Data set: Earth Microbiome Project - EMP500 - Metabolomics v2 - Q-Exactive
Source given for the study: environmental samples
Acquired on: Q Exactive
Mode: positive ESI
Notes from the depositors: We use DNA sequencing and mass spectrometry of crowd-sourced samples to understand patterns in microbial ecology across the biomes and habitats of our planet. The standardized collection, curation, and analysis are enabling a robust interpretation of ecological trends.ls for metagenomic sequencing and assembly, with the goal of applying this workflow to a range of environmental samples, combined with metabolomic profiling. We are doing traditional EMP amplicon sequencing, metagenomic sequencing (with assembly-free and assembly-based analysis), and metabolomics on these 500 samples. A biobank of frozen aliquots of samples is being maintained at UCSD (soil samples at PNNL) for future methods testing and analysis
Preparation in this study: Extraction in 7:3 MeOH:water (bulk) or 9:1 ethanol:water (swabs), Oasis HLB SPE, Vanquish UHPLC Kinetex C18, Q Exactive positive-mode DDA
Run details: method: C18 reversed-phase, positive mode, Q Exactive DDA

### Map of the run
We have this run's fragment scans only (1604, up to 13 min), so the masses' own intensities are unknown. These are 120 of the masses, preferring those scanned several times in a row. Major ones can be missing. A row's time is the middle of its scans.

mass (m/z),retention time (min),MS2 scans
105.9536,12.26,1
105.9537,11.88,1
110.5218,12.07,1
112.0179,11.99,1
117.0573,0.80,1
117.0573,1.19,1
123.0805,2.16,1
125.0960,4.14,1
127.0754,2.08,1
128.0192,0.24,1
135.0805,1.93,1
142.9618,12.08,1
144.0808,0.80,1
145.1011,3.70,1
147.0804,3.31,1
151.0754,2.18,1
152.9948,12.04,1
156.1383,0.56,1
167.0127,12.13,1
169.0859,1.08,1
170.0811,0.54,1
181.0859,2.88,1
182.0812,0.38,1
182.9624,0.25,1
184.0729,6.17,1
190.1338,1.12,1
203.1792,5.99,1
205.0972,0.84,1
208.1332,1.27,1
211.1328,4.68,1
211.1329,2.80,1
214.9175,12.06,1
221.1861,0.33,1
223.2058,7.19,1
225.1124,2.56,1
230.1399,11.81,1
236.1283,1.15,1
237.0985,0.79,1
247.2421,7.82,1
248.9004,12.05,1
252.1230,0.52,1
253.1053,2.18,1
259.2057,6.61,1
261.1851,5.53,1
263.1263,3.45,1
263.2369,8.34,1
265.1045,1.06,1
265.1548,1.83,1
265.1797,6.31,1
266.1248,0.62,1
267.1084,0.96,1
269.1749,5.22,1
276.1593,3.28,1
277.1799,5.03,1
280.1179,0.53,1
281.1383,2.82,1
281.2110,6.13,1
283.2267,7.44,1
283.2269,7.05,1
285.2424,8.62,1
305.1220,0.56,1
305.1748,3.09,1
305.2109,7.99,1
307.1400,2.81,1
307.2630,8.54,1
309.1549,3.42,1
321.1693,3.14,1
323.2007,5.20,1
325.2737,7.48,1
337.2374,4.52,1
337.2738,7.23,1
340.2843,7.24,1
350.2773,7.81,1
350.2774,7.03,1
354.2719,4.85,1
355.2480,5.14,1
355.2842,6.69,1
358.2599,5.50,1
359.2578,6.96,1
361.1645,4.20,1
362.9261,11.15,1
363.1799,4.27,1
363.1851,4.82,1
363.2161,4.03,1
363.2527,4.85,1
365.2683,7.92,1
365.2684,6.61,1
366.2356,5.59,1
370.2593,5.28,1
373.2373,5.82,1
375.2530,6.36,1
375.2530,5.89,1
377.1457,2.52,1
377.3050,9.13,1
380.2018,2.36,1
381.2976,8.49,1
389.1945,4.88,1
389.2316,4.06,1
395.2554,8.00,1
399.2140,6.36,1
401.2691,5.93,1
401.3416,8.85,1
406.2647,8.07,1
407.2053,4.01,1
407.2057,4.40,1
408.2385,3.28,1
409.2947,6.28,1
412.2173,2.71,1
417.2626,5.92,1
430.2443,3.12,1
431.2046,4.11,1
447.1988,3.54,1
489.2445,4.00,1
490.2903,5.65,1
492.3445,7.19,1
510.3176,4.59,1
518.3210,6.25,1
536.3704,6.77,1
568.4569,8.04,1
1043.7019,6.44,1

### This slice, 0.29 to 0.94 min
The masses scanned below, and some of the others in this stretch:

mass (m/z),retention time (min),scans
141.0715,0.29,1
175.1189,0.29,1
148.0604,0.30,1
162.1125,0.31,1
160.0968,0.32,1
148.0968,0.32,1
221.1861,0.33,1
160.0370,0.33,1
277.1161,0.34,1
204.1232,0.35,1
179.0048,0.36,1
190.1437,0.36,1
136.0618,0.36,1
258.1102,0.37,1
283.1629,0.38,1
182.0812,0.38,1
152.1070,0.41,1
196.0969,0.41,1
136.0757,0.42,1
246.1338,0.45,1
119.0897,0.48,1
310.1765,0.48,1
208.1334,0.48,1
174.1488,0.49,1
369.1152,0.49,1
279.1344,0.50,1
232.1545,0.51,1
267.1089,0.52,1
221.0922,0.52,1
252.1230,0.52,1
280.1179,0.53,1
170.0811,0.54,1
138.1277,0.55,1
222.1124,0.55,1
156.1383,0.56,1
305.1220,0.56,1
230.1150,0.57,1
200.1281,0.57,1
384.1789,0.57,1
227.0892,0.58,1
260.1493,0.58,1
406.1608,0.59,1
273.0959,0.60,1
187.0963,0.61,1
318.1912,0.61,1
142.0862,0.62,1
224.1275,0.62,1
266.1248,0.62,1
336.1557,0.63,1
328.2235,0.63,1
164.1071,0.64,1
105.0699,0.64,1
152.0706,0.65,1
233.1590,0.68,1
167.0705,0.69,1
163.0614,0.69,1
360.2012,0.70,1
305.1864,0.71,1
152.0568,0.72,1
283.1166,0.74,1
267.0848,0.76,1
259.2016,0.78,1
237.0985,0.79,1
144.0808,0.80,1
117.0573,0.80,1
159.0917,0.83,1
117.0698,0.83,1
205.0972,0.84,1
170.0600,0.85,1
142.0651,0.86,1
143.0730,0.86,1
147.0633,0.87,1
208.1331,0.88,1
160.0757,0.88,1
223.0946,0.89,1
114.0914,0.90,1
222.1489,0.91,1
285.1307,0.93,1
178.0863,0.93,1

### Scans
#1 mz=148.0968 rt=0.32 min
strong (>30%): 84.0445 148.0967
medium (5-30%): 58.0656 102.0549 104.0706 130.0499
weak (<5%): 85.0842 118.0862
Fragments: 84.0445 C4H6NO+, 58.0656 C3H8N+. The ion is C6H14NO3+.

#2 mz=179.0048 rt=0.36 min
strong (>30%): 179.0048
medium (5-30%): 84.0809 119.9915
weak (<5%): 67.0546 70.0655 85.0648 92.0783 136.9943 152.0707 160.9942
Mass differences fit H2O to 160.9942, C2H2O to 136.9943.

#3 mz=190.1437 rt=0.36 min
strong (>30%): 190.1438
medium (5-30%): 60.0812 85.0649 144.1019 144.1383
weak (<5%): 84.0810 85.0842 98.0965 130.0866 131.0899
Assigned ions: 144.1383 C8H18NO+, 85.0649 C5H9O+. The ion is C9H20NO3+.

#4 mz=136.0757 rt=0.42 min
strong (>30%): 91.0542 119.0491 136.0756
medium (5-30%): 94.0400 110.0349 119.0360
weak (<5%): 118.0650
Assigned ions: 119.0491 C8H7O+, 118.0650 C8H8N+, 91.0542 C7H7+. The ion is C8H10NO+. Possibly formed in the source.

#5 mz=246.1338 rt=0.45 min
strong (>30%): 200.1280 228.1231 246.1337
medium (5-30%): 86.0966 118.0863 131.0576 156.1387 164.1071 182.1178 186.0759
Fragment formulas: 228.1231 C11H18NO4+, 200.1280 C10H18NO3+, 182.1178 C10H16NO2+, 86.0966 C5H12N+. The ion is C11H20NO5+.

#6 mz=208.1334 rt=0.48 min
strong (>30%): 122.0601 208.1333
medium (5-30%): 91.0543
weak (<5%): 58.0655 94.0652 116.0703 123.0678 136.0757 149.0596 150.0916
The ion is C12H18NO2+. Likely class: Pyridines and derivatives.

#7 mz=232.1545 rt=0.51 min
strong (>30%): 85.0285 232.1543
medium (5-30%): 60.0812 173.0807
CAR 4:0, C11H22NO4, [M]+ (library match). The spectrum gives chain length, not branching or attachment site.

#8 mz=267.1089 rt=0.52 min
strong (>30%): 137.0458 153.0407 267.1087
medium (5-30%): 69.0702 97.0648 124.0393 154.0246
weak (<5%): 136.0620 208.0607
Assigned product ions: 154.0246 C5H4N3O3+, 153.0407 C5H5N4O2+, 137.0458 C5H5N4O+, 124.0393 C6H6NO2+, 97.0648 C6H9O+, 69.0702 C5H9+. Ion formula probably C11H15N4O4+.

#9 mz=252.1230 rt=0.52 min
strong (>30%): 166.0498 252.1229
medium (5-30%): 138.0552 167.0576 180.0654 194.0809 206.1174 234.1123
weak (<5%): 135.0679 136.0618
Assigned product ions: 234.1123 C13H16NO3+, 206.1174 C12H16NO2+, 194.0809 C10H12NO3+, 180.0654 C9H10NO3+, 166.0498 C8H8NO3+, 138.0552 C7H8NO2+. C13H18NO4+; most likely C13H17NO4 as [M+H]+. No structure assigned.
Possible structures for C13H17NO4 [M+H]+ (probability): cladosporiumin E, CC(C)=C1NC(=O)C(=C(O)C=CCC(C)O)C1=O, p=0.23; Cladosporiumin K, CC(C)=C1NC(=O)C2=C1OC(CC(C)O)CC2=O, p=0.18; none of these, p=0.59

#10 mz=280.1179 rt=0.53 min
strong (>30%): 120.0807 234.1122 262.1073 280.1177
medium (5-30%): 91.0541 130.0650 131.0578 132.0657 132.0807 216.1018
Assigned product ions: 262.1073 C14H16NO4+, 234.1122 C13H16NO3+, 120.0807 C8H10N+. The ion is C14H18NO5+. Likely class: Carboxylic acids and derivatives.
Possible structures for C14H19NO6 [M+H-H2O]+ (probability): O=C(O)C(Cc1ccccc1)NCC(=O)C(O)C(O)CO, p=0.27; O=C(O)C(Cc1ccccc1)NCC1(O)OCC(O)C1O, p=0.11; none of these, p=0.62

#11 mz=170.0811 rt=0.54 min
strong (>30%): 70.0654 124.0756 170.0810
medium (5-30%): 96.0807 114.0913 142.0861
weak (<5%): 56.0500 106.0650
Assigned ions: 142.0861 C7H12NO2+, 124.0756 C7H10NO+, 70.0654 C4H8N+. The ion is C8H12NO3+.
Possible structures for C8H11NO3 [M+H]+ (probability): CC1OC(=O)C2CCCN2C1=O, p=0.13; none of these, p=0.87

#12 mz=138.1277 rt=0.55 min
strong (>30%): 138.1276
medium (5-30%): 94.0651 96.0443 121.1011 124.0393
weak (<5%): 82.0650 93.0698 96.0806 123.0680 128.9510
Assigned product ions: 96.0806 C6H10N+, 94.0651 C6H8N+, 93.0698 C7H9+, 82.0650 C5H8N+. The ion is C9H16N+.

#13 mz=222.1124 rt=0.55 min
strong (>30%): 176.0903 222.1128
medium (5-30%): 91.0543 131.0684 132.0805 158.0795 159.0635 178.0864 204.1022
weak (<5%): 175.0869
Mass differences fit H2O to 204.1022. Fragment formulas: 204.1022 C12H14NO2+, 178.0864 C10H12NO2+, 132.0805 C9H10N+, 91.0543 C7H7+. C12H16NO3+; most likely C12H15NO3 as [M+H]+. No structure assigned.

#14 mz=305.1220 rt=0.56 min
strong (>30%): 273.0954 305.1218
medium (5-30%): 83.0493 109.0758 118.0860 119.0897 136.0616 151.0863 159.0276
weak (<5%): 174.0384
Mass differences fit CH4O to 273.0954. Small ions: 151.0863 C8H11N2O+, 136.0616 C5H6N5+, 118.0860 C5H12NO2+, 109.0758 C6H9N2+, 83.0493 C5H7O+. Tentative formulas, best first: C12H18N4NaO4+ 0.09.

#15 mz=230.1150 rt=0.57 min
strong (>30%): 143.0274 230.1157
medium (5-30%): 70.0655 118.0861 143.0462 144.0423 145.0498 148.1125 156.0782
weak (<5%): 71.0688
Ion formula probably C12H17NNaO2+. This scan alone may not settle the call.

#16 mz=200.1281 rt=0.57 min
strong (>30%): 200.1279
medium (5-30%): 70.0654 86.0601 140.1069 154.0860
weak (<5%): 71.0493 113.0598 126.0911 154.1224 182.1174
Fragment formulas: 182.1174 C10H16NO2+, 154.1224 C9H16NO+, 154.0860 C8H12NO2+, 140.1069 C8H14NO+, 86.0601 C4H8NO+, 70.0654 C4H8N+. The ion is C10H18NO3+.

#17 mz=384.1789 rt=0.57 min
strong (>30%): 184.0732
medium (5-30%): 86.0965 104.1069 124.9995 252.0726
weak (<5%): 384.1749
Fragments: 184.0732 C5H15NO4P+, 124.9995 C2H6O4P+, 104.1069 C5H14NO+, 86.0965 C5H12N+. A weak lead: LPC 7:1;O, C15H30NO8P, [M+H]+.

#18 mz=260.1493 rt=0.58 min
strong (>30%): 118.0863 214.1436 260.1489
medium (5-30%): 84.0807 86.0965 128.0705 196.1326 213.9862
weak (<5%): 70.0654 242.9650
C12H22NO5+; most likely C12H21NO5 as [M+H]+. No structure assigned. Likely class: Carboxylic acids and derivatives.

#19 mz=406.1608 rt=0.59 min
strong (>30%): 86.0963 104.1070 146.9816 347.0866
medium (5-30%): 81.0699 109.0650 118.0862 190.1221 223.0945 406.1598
Comes out with scan 17, and the two masses fit one molecule, C15H30NO8P, as [M+H]+ there and [M+Na]+ here. Mass differences fit C3H9N to 347.0866. Assigned ions: 347.0866 C12H21NaO8P+, 104.1070 C5H14NO+. A weak lead: LPC 7:1;O, C15H30NO8P, [M+Na]+.

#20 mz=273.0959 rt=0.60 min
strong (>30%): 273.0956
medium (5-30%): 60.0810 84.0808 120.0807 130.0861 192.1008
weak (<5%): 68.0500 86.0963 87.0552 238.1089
C11H14N4NaO3+; most likely C11H14N4O3 as [M+Na]+. No structure assigned. This ion alone may not settle the call.

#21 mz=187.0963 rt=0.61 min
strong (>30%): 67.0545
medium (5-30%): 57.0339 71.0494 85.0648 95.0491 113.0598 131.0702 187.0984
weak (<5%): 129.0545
Fragments: 113.0598 C6H9O2+, 67.0545 C5H7+. The ion is C9H15O4+.

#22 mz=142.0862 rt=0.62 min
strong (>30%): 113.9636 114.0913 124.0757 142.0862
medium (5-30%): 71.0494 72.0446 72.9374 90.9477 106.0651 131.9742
Assigned ions: 124.0757 C7H10NO+, 114.0913 C6H12NO+. The ion is C7H12NO2+.

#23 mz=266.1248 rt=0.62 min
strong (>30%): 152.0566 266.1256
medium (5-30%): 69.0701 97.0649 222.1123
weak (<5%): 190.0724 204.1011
Assigned product ions: 152.0566 C5H6N5O+, 97.0649 C6H9O+, 69.0701 C5H9+. Tentatively Lobucavir, Nc1nc2c(ncn2C2CC(CO)C2CO)c(=O)[nH]1 (C11H15N5O3, [M+H]+).
Possible structures for C11H15N5O3 [M+H]+ (probability): Lobucavir, Nc1nc2c(ncn2C2CC(CO)C2CO)c(=O)[nH]1, p=0.55; Nc1nc2c(ncn2CC2(CO)CC2CO)c(=O)[nH]1, p=0.11; none of these, p=0.34

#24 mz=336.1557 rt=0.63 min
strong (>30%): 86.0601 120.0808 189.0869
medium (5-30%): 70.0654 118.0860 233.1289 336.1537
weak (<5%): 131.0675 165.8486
Fragments: 189.0869 C7H13N2O4+, 120.0808 C8H10N+, 118.0860 C5H12NO2+, 86.0601 C4H8NO+. C16H22N3O5+; most likely C16H21N3O5 as [M+H]+. No structure assigned. Likely class: Carboxylic acids and derivatives.
Possible structures for C16H21N3O5 [M+H]+ (probability): NC(Cc1ccccc1)C(=O)N1CC(O)CC1C(=O)NCC(=O)O (in silico), p=0.22; none of these, p=0.78

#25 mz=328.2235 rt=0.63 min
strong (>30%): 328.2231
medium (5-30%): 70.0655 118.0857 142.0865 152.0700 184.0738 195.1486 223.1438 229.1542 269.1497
Mass differences fit C3H9N to 269.1497. Small ions: 142.0865 C7H12NO2+, 118.0857 C5H12NO2+, 70.0655 C4H8N+. Often a marker: 70.0655 (proline immonium); isomers are possible. Tentative formulas, best first: C16H30N3O4+ 0.49.

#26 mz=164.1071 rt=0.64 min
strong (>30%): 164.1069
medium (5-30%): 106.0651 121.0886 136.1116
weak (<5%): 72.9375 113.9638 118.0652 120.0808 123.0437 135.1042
Fragments: 136.1116 C9H14N+, 120.0808 C8H10N+, 118.0652 C8H8N+, 106.0651 C7H8N+. C10H14NO+; most likely C10H13NO as [M+H]+. No structure assigned.
Possible structures for C10H13NO [M+H]+ (probability): 2,3-Dihydro-5,6-dimethyl-1H-pyrrolizine-7-carboxaldehyde, Cc1c(C=O)c2n(c1C)CCC2, p=0.13; 2,6-diethylpyridine-4-carbaldehyde, CCc1cc(C=O)cc(CC)n1, p=0.10; none of these, p=0.77

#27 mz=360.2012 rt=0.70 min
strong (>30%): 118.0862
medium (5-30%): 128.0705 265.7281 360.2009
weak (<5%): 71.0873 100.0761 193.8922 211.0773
Small ions: 128.0705 C6H10NO2+, 118.0862 C5H12NO2+. Tentative formulas, best first: C17H30NO7+ 0.52.

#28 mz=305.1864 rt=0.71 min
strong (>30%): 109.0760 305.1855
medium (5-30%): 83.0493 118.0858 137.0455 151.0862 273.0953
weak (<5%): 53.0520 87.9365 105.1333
Small ions: 151.0862 C8H11N2O+, 118.0858 C5H12NO2+, 109.0760 C6H9N2+, 83.0493 C5H7O+.

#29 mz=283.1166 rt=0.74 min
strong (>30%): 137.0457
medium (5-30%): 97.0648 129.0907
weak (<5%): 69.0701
Small ions: 137.0457 C5H5N4O+, 129.0907 C7H13O2+, 97.0648 C6H9O+. Tentative formulas, best first: C13H16N4NaO2+ 0.11.

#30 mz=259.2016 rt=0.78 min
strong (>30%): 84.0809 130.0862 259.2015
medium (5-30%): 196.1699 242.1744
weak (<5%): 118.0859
Peaks explained: 242.1744 C13H24NO3+, 196.1699 C12H22NO+, 130.0862 C6H12NO2+, 118.0859 C5H12NO2+, 84.0809 C5H10N+. C13H27N2O3+; most likely C13H26N2O3 as [M+H]+. No structure assigned. Likely class: Carboxylic acids and derivatives.

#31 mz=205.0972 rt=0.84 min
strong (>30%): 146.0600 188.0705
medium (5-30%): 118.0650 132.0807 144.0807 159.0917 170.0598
Neutral losses: H3N (ammonia) to 188.0705. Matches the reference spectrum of Tryptophan. Formula C11H12N2O2, ion [M+H]+, structure NC(Cc1c[nH]c2ccccc12)C(=O)O. Could also be O=C(O)CNCc1c[nH]c2ccccc12.

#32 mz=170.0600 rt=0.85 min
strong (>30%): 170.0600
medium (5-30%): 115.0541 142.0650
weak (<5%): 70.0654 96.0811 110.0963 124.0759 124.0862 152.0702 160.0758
Assigned product ions: 142.0650 C10H8N+, 115.0541 C9H7+. The ion is C11H8NO+.

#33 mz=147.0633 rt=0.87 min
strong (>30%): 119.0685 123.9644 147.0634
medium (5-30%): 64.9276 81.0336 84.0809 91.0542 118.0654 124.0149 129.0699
Mass differences fit CO to 119.0685. The ion is C9H8NO+. What was isolated is the M+1 isotope of that ion.

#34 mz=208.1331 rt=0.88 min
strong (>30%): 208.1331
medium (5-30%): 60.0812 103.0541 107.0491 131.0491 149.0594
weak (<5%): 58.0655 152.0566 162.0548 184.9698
Assigned ions: 149.0594 C9H9O2+, 131.0491 C9H7O+, 103.0541 C8H7+. The ion is C12H18NO2+.

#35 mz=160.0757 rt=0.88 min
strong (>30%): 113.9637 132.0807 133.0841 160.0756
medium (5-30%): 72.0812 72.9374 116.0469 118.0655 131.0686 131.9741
Mass differences fit CO to 132.0807, C2H2O to 118.0655. Assigned product ions: 132.0807 C9H10N+, 118.0655 C8H8N+. [M+H]+ of C10H9NO, probably Indole-3-acetaldehyde, O=CCc1c[nH]c2ccccc12.

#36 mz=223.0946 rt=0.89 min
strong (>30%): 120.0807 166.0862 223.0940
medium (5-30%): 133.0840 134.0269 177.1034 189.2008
Small ions: 166.0862 C9H12NO2+, 120.0807 C8H10N+. Often a marker: 120.0807 (phenylalanine immonium); isomers are possible.

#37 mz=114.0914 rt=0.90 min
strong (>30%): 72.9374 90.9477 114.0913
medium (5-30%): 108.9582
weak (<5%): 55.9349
Ion formula probably C6H12NO+. Much of the strong signal is not assigned to this ion.

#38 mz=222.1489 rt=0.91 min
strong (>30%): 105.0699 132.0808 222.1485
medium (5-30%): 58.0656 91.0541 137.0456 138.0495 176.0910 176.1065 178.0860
Assigned ions: 178.0860 C10H12NO2+, 132.0808 C9H10N+, 105.0699 C8H9+, 58.0656 C3H8N+. The ion is C13H20NO2+.

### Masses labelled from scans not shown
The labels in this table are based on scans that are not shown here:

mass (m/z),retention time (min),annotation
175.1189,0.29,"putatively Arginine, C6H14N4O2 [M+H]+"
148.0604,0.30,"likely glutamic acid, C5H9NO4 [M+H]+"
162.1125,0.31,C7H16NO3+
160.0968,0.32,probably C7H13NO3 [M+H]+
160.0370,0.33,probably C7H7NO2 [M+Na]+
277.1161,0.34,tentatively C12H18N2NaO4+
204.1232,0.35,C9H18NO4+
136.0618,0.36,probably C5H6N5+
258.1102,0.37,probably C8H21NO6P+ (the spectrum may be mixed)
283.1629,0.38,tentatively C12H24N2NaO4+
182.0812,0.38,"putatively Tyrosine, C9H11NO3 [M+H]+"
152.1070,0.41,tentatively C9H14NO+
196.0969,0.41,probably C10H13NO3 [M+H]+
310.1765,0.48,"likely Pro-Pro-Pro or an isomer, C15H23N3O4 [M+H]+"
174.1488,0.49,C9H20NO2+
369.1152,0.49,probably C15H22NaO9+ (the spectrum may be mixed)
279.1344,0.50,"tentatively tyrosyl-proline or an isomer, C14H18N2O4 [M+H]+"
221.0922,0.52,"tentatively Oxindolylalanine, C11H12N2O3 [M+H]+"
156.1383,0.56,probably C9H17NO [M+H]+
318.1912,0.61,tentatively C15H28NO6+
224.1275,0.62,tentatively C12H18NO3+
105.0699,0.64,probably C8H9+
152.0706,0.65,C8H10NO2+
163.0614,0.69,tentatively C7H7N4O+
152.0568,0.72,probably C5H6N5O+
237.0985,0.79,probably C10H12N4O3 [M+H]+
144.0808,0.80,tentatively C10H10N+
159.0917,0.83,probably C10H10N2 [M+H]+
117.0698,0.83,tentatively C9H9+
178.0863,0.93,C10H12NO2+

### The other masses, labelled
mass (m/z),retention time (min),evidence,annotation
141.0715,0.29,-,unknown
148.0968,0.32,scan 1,C6H14NO3+
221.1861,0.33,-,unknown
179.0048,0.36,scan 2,unknown
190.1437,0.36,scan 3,C9H20NO3+
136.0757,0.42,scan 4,C8H10NO+
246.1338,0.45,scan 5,C11H20NO5+
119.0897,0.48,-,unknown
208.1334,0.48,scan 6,C12H18NO2+
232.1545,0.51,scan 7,"putatively CAR 4:0, C11H22NO4 [M]+"
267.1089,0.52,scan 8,tentatively C11H15N4O4+
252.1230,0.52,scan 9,probably C13H17NO4 [M+H]+
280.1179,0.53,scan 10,C14H18NO5+
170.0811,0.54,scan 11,C8H12NO3+
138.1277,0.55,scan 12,C9H16N+
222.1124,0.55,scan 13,probably C12H15NO3 [M+H]+
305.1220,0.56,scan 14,unknown
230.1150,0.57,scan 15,tentatively C12H17NNaO2+
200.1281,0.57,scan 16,C10H18NO3+
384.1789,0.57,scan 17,"tentatively LPC 7:1;O, C15H30NO8P [M+H]+"
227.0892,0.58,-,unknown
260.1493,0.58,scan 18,probably C12H21NO5 [M+H]+
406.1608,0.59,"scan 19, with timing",probably [M+Na]+ of the molecule that gives 384.1789 (tentatively LPC 7:1;O)
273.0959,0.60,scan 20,probably C11H14N4O3 [M+Na]+
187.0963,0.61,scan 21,C9H15O4+
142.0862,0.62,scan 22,C7H12NO2+
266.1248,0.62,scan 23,"tentatively Lobucavir, C11H15N5O3 [M+H]+"
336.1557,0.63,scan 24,probably C16H21N3O5 [M+H]+
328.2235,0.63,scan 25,unknown
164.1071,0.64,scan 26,probably C10H13NO [M+H]+
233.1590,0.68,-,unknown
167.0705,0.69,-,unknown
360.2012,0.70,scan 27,unknown
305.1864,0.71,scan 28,unknown
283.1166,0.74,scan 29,unknown
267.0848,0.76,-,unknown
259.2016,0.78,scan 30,probably C13H26N2O3 [M+H]+
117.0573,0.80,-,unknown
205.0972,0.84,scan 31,"putatively Tryptophan or an isomer, C11H12N2O2 [M+H]+"
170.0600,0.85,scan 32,C11H8NO+
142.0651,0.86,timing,probably [M+H-NH3]+ of the molecule that gives 159.0917 (C10H10N2)
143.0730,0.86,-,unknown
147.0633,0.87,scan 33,perhaps an isotope peak of C9H8NO+
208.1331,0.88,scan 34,C12H18NO2+
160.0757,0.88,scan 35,"likely Indole-3-acetaldehyde, C10H9NO [M+H]+"
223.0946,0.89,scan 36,unknown
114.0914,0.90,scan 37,tentatively C6H12NO+ (the spectrum may be mixed)
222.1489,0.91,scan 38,C13H20NO2+
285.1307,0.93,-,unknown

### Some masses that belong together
- At 0.57 min, 2 masses probably come from one molecule, tentatively LPC 7:1;O (C15H30NO8P): 384.1789 [M+H]+ and 406.1608 [M+Na]+.
- At 0.83 min, 2 masses probably come from one molecule, C10H10N2: 159.0917 [M+H]+ and 142.0651 [M+H-NH3]+.